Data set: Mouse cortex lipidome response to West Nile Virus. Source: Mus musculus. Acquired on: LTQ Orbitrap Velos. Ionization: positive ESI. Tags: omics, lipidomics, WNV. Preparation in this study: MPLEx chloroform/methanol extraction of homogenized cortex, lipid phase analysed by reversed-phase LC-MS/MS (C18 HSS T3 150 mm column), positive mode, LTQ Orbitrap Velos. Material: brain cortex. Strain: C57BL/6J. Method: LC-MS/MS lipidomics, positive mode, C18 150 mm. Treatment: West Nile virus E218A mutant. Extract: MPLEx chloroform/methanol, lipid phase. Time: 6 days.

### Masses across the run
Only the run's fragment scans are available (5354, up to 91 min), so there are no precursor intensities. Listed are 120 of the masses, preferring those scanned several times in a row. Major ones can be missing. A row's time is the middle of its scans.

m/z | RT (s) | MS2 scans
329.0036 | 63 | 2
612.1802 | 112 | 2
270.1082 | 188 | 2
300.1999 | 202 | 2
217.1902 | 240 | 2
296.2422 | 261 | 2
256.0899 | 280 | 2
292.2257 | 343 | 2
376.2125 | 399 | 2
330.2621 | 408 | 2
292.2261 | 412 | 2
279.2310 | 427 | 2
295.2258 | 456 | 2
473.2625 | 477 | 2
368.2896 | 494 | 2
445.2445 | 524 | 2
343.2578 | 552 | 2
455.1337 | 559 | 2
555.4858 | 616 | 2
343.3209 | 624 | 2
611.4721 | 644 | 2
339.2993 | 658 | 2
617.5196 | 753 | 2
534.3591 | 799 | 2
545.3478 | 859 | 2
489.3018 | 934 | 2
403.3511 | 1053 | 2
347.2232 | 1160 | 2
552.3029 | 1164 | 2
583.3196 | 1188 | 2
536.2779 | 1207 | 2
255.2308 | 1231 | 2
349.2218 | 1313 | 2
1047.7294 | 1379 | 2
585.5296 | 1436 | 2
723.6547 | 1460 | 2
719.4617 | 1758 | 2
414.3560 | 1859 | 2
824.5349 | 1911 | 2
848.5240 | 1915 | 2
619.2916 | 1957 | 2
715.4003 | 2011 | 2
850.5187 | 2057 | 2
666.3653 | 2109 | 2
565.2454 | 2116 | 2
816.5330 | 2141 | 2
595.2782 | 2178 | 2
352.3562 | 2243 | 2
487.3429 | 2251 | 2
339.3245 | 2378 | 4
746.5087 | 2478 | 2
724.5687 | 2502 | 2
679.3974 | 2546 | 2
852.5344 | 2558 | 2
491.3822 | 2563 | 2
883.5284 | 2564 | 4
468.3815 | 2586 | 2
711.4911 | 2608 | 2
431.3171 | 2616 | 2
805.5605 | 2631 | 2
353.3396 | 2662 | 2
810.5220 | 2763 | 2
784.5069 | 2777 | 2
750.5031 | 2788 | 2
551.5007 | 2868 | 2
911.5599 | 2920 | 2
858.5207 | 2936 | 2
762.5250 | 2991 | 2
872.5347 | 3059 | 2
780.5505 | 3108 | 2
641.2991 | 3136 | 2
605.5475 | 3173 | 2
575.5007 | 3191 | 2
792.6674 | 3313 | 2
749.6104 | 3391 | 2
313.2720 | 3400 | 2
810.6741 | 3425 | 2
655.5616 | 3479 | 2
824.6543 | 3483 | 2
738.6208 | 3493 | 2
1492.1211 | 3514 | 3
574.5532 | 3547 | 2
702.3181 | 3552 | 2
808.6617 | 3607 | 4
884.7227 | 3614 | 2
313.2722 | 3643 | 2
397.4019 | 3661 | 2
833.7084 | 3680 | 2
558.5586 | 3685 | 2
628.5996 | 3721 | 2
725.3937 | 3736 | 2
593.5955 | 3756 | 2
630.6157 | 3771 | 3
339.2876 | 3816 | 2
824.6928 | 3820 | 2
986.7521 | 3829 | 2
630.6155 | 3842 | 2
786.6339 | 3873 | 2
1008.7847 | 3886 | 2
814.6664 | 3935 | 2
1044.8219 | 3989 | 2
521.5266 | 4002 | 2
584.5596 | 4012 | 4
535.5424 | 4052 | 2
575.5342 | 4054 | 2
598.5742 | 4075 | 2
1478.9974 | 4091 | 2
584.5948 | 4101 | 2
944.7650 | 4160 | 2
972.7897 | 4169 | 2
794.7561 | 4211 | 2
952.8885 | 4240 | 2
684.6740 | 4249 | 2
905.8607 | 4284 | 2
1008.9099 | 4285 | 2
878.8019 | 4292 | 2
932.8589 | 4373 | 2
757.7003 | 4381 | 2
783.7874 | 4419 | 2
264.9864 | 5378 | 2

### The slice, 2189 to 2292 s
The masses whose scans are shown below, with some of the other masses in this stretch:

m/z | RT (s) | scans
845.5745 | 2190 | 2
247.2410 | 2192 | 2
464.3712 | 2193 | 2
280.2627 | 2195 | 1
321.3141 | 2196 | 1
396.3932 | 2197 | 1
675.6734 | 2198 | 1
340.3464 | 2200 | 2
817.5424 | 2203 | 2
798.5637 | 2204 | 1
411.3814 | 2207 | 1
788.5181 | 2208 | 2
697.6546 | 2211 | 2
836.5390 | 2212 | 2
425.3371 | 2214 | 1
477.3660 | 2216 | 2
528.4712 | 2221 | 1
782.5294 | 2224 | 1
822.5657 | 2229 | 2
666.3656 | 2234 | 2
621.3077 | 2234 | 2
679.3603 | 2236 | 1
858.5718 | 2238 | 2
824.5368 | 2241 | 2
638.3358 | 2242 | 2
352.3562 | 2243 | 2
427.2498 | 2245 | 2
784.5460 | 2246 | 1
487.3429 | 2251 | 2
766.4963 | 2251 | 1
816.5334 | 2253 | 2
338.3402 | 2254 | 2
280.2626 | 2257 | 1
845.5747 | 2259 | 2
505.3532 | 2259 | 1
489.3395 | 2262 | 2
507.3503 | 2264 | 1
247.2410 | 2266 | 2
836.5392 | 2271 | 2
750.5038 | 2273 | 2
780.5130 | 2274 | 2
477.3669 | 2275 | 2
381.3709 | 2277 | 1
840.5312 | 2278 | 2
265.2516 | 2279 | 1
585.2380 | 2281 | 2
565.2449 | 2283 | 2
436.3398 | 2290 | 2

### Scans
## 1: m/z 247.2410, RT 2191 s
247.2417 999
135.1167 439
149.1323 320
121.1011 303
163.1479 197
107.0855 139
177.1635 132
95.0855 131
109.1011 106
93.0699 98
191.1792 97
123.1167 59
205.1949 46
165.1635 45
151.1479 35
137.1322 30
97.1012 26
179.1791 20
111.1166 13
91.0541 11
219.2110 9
The ion is C18H31+. (p = 1.00).
Peaks: 93.0699: C7H9+ (C11H22 lost); 95.0855: C7H11+ (C11H20 lost); 97.1012: C7H13+ (C11H18 lost); 107.0855: C8H11+ (C10H20 lost); 109.1011: C8H13+ (C10H18 lost); 121.1011: C9H13+ (C9H18 lost); 123.1167: C9H15+ (C9H16 lost); 135.1167: C10H15+ (C8H16 lost); 137.1322: C10H17+ (C8H14 lost); 149.1323: C11H17+ (C7H14 lost); 151.1479: C11H19+ (C7H12 lost); 163.1479: C12H19+ (C6H12 lost); 165.1635: C12H21+ (C6H10 lost); 177.1635: C13H21+ (C5H10 lost); 179.1791: C13H23+ (C5H8 lost); 191.1792: C14H23+ (C4H8 lost); 205.1949: C15H25+ (C3H6 lost); 247.2417: C18H31+ (precursor)

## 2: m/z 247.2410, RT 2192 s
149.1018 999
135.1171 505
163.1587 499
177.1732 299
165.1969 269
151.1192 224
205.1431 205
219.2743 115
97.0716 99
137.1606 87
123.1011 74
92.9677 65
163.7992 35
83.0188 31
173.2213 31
The ion is C18H31+. This scan alone may not settle the call. Much of the strong signal is not assigned to this ion.

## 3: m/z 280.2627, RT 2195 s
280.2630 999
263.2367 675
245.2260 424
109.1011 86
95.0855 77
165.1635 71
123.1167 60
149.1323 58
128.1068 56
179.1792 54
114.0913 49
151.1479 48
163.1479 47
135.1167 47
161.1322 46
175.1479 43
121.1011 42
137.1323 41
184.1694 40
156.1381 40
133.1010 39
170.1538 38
The ion is C18H34NO+. (p = 1.00).
Peaks: 95.0855: C7H11+ (C11H23NO lost); 109.1011: C8H13+ (C10H21NO lost); 114.0913: C6H12NO+ (C12H22 lost); 121.1011: C9H13+ (C9H21NO lost); 123.1167: C9H15+ (C9H19NO lost); 128.1068: C7H14NO+ (C11H20 lost); 133.1010: C10H13+; 135.1167: C10H15+ (C8H19NO lost); 137.1323: C10H17+ (C8H17NO lost); 149.1323: C11H17+ (C7H17NO lost); 151.1479: C11H19+ (C7H15NO lost); 156.1381: C9H18NO+ (C9H16 lost); 163.1479: C12H19+ (C6H15NO lost); 165.1635: C12H21+ (C6H13NO lost); 170.1538: C10H20NO+ (C8H14 lost); 179.1792: C13H23+ (C5H11NO lost); 184.1694: C11H22NO+ (C7H12 lost); 245.2260: C18H29+ (H2O + NH3 lost); 263.2367: C18H31O+ (NH3 lost); 280.2630: C18H34NO+ (precursor)

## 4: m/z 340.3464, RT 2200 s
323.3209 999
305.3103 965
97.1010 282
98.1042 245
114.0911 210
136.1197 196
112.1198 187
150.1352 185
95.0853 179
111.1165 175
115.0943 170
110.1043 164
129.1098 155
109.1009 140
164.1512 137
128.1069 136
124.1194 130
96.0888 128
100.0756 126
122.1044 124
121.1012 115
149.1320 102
Mass differences fit NH3 to 323.3209, H2O + NH3 to 305.3103. Low-mass fragments fit 128.1069 C7H14NO+, 121.1012 C9H13+, 114.0911 C6H12NO+, 111.1165 C8H15+, 109.1009 C8H13+, 100.0756 C5H10NO+, 97.1010 C7H13+, 95.0853 C7H11+. No formula scored well. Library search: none.

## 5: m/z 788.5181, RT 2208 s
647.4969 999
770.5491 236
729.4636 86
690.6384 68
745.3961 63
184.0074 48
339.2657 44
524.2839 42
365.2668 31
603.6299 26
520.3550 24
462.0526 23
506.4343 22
Tentative composition C45H75NO8P+.

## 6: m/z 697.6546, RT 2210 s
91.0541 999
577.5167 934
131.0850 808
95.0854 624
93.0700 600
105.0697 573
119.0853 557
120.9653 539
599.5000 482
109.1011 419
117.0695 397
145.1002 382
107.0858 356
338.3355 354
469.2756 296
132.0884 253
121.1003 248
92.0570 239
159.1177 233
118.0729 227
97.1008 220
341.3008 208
Tentatively the lipid FA 22:1 amide (C22H43NO, [2M+Na]+). Another ion of the same compound would help confirm this. (p = 0.59).
Peaks: 91.0541: C7H7+; 93.0700: C7H9+; 95.0854: C7H11+; 97.1008: C7H13+; 105.0697: C8H9+; 107.0858: C8H11+; 109.1011: C8H13+; 117.0695: C9H9+; 119.0853: C9H11+; 121.1003: C9H13+; 131.0850: C10H11+; 145.1002: C11H13+

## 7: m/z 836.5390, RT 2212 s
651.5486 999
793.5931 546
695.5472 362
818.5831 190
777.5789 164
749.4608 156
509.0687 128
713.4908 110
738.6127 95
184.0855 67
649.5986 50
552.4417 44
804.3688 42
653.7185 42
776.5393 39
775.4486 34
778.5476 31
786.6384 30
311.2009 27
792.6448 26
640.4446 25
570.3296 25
C46H79NO10P+; most likely C46H78NO10P as [M+H]+. No structure assigned. (p = 0.91). Likely class: Glycerophospholipids. This scan alone may not settle the call.
Peaks: 552.4417: C36H58NO3+; 713.4908: C43H70O6P+ (C3H9NO4 lost); 749.4608: C41H68NO9P+•

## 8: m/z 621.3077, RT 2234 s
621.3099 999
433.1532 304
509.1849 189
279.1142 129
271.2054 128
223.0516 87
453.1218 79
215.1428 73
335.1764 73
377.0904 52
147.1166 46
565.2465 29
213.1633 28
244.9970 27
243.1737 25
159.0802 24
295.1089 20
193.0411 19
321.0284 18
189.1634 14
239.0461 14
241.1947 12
C33H51O7P2+; most likely C33H50O7P2 as [M+H]+. No structure assigned. (p = 0.96). Likely class: Benzene and substituted derivatives.
Peaks: 147.1166: C11H15+; 159.0802: C11H11O+; 189.1634: C14H21+; 213.1633: C16H21+; 215.1428: C15H19O+; 223.0516: C11H12O3P+; 239.0461: C11H12O4P+; 243.1737: C17H23O+; 244.9970: C5H11O7P2+; 271.2054: C19H27O+; 279.1142: C15H20O3P+; 295.1089: C15H20O4P+; 321.0284: C11H15O7P2+; 335.1764: C19H28O3P+; 377.0904: C15H23O7P2+; 433.1532: C19H31O7P2+ (C14H20 lost); 453.1218: C21H27O7P2+ (C12H24 lost); 509.1849: C25H35O7P2+ (C8H16 lost); 565.2465: C29H43O7P2+ (C4H8 lost); 621.3099: C33H51O7P2+ (precursor)

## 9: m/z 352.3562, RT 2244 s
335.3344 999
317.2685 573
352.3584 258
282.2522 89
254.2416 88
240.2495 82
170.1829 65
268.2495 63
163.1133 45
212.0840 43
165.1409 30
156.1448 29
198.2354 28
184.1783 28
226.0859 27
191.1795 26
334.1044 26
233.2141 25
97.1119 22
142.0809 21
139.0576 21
Tentative composition C23H46NO+. This scan alone may not settle the call.

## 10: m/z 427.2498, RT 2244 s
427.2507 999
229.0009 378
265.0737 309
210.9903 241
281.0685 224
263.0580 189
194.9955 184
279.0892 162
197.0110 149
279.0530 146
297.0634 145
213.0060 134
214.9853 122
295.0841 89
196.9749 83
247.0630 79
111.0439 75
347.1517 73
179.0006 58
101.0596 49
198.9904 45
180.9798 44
Low-mass fragments fit 111.0439 C6H7O2+, 101.0596 C5H9O2+. No formula scored well. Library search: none.

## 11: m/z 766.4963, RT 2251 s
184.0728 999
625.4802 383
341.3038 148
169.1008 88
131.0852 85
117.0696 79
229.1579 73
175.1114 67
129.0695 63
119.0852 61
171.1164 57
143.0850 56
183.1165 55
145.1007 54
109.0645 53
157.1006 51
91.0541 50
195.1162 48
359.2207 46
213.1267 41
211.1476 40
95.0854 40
Tentative composition C42H73NO9P+. (p = 0.56).
Peaks: 91.0541: C7H7+; 95.0854: C7H11+; 109.0645: C7H9O+; 117.0696: C9H9+; 119.0852: C9H11+; 129.0695: C10H9+; 131.0852: C10H11+; 143.0850: C11H11+; 145.1007: C11H13+; 157.1006: C12H13+; 169.1008: C13H13+; 171.1164: C13H15+; 175.1114: C12H15O+; 183.1165: C14H15+; 184.0728: C5H15NO4P+; 195.1162: C15H15+; 211.1476: C16H19+; 213.1267: C15H17O+; 229.1579: C16H21O+; 341.3038: C21H41O3+; 359.2207: C22H31O4+; 625.4802: C40H65O5+ (C2H8NO4P lost)

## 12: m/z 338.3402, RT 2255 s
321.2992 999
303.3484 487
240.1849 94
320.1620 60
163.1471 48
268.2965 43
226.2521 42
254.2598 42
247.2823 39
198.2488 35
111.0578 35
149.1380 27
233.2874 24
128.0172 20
The ion is C22H44NO+. This scan alone may not settle the call. Much of the strong signal is not assigned to this ion.

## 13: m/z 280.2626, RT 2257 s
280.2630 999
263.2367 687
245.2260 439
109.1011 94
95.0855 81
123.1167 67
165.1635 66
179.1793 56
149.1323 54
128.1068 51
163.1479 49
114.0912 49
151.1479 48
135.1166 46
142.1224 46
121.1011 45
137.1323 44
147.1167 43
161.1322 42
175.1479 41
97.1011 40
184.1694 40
The ion is C18H34NO+. (p = 1.00). Likely class: Fatty Acyls.
Peaks: 95.0855: C7H11+ (C11H23NO lost); 97.1011: C7H13+ (C11H21NO lost); 109.1011: C8H13+ (C10H21NO lost); 114.0912: C6H12NO+ (C12H22 lost); 121.1011: C9H13+ (C9H21NO lost); 123.1167: C9H15+ (C9H19NO lost); 128.1068: C7H14NO+ (C11H20 lost); 135.1166: C10H15+ (C8H19NO lost); 137.1323: C10H17+ (C8H17NO lost); 142.1224: C8H16NO+ (C10H18 lost); 147.1167: C11H15+; 149.1323: C11H17+ (C7H17NO lost); 151.1479: C11H19+ (C7H15NO lost); 163.1479: C12H19+ (C6H15NO lost); 165.1635: C12H21+ (C6H13NO lost); 179.1793: C13H23+ (C5H11NO lost); 184.1694: C11H22NO+ (C7H12 lost); 245.2260: C18H29+ (H2O + NH3 lost); 263.2367: C18H31O+ (NH3 lost); 280.2630: C18H34NO+ (precursor)

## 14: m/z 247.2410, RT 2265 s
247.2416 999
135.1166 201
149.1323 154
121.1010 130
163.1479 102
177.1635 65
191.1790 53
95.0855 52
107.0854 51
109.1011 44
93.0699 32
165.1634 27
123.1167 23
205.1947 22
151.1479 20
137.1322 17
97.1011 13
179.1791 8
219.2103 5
The ion is C18H31+. (p = 1.00).
Peaks: 93.0699: C7H9+ (C11H22 lost); 95.0855: C7H11+ (C11H20 lost); 97.1011: C7H13+ (C11H18 lost); 107.0854: C8H11+ (C10H20 lost); 109.1011: C8H13+ (C10H18 lost); 121.1010: C9H13+ (C9H18 lost); 123.1167: C9H15+ (C9H16 lost); 135.1166: C10H15+ (C8H16 lost); 137.1322: C10H17+ (C8H14 lost); 149.1323: C11H17+ (C7H14 lost); 151.1479: C11H19+ (C7H12 lost); 163.1479: C12H19+ (C6H12 lost); 165.1634: C12H21+ (C6H10 lost); 177.1635: C13H21+ (C5H10 lost); 179.1791: C13H23+ (C5H8 lost); 191.1790: C14H23+ (C4H8 lost); 205.1947: C15H25+ (C3H6 lost); 247.2416: C18H31+ (precursor)

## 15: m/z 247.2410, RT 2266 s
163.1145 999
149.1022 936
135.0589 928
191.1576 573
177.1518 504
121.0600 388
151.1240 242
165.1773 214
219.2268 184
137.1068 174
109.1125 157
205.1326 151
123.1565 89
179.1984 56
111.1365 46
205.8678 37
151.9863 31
The ion is C18H31+. This scan alone may not settle the call. Much of the strong signal is not assigned to this ion.

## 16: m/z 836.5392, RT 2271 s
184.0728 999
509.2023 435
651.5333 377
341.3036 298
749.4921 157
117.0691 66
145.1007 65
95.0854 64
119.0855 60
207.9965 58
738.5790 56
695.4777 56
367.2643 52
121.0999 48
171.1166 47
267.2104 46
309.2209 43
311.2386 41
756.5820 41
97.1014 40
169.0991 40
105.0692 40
Level 3: PS 40:6 | C46H78NO10P | [M+H]+.
Peaks: 95.0854: C7H11+; 97.1014: C7H13+; 117.0691: C9H9+; 119.0855: C9H11+; 145.1007: C11H13+; 169.0991: C6H18O3P+; 171.1166: C13H15+; 267.2104: C20H27+; 309.2209: C22H29O+; 341.3036: C21H41O3+; 695.4777: C43H68O5P+

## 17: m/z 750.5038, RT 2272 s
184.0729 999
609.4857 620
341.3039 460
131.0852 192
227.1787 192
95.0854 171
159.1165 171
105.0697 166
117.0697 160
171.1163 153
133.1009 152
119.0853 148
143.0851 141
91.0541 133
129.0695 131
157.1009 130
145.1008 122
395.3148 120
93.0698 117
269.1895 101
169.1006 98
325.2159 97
The ion is C42H73NO8P+. (p = 1.00). Likely class: Glycerophospholipids.
Peaks: 91.0541: C7H7+; 93.0698: C7H9+; 95.0854: C7H11+; 105.0697: C8H9+; 117.0697: C9H9+; 119.0853: C9H11+; 129.0695: C10H9+; 131.0852: C10H11+; 133.1009: C10H13+; 143.0851: C11H11+; 145.1008: C11H13+; 157.1009: C12H13+; 159.1165: C12H15+; 169.1006: C13H13+; 171.1163: C13H15+; 184.0729: C5H15NO4P+; 227.1787: C17H23+; 269.1895: C19H25O+; 325.2159: C22H29O2+; 341.3039: C21H41O3+; 395.3148: C24H43O4+; 609.4857: C40H65O4+ (C2H8NO4P lost)

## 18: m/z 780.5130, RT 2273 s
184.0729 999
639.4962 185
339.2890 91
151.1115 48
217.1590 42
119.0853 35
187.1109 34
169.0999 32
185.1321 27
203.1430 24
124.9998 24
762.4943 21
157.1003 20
Tentative composition C43H75NO9P+. (p = 0.88). Likely class: Glycerophospholipids.
Peaks: 151.1115: C10H15O+; 184.0729: C5H15NO4P+; 217.1590: C15H21O+; 339.2890: C21H39O3+; 639.4962: C41H67O5+ (C2H8NO4P lost)

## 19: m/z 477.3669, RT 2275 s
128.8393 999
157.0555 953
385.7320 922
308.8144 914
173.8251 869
Tentative composition C28H49N2O4+. This scan alone may not settle the call.

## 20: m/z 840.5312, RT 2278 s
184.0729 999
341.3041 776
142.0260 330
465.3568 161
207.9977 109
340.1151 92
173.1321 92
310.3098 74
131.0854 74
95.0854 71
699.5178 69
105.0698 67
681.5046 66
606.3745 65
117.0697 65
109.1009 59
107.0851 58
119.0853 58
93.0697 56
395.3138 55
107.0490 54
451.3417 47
Low-mass fragments fit 173.1321 C13H17+, 131.0854 C10H11+, 119.0853 C9H11+, 117.0697 C9H9+, 109.1009 C8H13+, 107.0851 C8H11+, 107.0490 C7H7O+, 105.0698 C8H9+, 95.0854 C7H11+, 93.0697 C7H9+. No formula scored well. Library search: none.

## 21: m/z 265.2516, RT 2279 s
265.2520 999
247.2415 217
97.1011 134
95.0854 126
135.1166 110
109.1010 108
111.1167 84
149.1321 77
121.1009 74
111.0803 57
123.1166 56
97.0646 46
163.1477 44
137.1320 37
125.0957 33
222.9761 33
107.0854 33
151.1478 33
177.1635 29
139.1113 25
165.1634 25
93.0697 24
The ion is C18H33O+. (p = 1.00). Likely class: Fatty Acyls.
Peaks: 93.0697: C7H9+ (C11H24O lost); 95.0854: C7H11+ (C11H22O lost); 97.0646: C6H9O+ (C12H24 lost); 97.1011: C7H13+ (C11H20O lost); 107.0854: C8H11+ (C10H22O lost); 109.1010: C8H13+ (C10H20O lost); 111.0803: C7H11O+ (C11H22 lost); 111.1167: C8H15+ (C10H18O lost); 121.1009: C9H13+ (C9H20O lost); 123.1166: C9H15+ (C9H18O lost); 125.0957: C8H13O+ (C10H20 lost); 135.1166: C10H15+ (C8H18O lost); 137.1320: C10H17+ (C8H16O lost); 139.1113: C9H15O+ (C9H18 lost); 149.1321: C11H17+ (C7H16O lost); 151.1478: C11H19+ (C7H14O lost); 163.1477: C12H19+ (C6H14O lost); 165.1634: C12H21+ (C6H12O lost); 177.1635: C13H21+ (C5H12O lost); 247.2415: C18H31+ (H2O lost); 265.2520: C18H33O+ (precursor)

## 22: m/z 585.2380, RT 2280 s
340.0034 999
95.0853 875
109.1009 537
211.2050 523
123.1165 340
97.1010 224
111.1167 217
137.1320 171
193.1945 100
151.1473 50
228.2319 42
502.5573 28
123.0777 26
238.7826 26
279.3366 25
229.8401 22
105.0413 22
Low-mass fragments fit 151.1473 C11H19+, 137.1320 C10H17+, 123.1165 C9H15+, 111.1167 C8H15+, 109.1009 C8H13+, 97.1010 C7H13+, 95.0853 C7H11+. Ranked ion formulas (unconfirmed): C25H37N4O12+ 0.12. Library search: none.

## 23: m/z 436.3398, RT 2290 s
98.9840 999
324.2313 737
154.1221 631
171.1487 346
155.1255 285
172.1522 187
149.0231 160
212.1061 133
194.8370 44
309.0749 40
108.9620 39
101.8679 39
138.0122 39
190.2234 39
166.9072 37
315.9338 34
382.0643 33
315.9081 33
Tentative composition C26H46NO4+. This scan alone may not settle the call.

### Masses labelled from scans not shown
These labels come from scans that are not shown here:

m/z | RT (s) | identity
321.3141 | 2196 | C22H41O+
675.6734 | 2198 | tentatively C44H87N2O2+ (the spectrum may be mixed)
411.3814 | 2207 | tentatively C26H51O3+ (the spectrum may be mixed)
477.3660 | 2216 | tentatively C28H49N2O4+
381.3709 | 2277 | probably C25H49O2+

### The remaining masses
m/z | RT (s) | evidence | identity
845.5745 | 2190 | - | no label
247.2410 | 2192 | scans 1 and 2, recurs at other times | C18H31+ (perhaps background, or a peak's tail)
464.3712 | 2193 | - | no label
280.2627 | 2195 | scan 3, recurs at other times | C18H34NO+ (perhaps background, or a peak's tail)
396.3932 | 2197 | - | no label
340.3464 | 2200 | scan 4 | no label
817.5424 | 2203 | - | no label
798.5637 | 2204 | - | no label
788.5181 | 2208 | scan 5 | tentatively C45H75NO8P+
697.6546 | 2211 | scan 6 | tentatively FA 22:1 amide, C22H43NO [2M+Na]+, usually a lab contaminant
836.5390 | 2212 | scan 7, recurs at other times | probably C46H78NO10P [M+H]+ (perhaps background, or a peak's tail)
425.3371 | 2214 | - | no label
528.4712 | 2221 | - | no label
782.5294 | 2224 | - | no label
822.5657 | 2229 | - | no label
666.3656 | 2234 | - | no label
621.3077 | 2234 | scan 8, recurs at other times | probably C33H50O7P2 [M+H]+ (perhaps background, or a peak's tail)
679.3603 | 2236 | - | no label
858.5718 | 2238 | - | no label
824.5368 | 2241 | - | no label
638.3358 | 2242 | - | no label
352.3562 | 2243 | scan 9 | tentatively C23H46NO+
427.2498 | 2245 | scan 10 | no label
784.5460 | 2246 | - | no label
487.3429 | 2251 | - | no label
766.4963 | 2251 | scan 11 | tentatively C42H73NO9P+
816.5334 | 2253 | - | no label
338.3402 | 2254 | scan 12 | probably C22H44NO+ (the spectrum may be mixed)
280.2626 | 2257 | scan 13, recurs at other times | C18H34NO+ (perhaps background, or a peak's tail)
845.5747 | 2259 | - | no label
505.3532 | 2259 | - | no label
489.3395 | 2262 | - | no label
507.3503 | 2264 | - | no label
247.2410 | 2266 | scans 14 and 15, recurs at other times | C18H31+ (perhaps background, or a peak's tail)
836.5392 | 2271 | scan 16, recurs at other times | PS 40:6, C46H78NO10P [M+H]+ (perhaps background, or a peak's tail)
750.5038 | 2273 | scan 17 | C42H73NO8P+
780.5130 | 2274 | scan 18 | tentatively C43H75NO9P+
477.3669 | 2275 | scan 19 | tentatively C28H49N2O4+
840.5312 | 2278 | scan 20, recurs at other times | no label (perhaps background, or a peak's tail)
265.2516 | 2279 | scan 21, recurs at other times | C18H33O+ (perhaps background, or a peak's tail)
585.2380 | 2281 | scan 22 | no label
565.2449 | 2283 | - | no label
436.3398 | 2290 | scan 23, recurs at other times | tentatively C26H46NO4+ (perhaps background, or a peak's tail)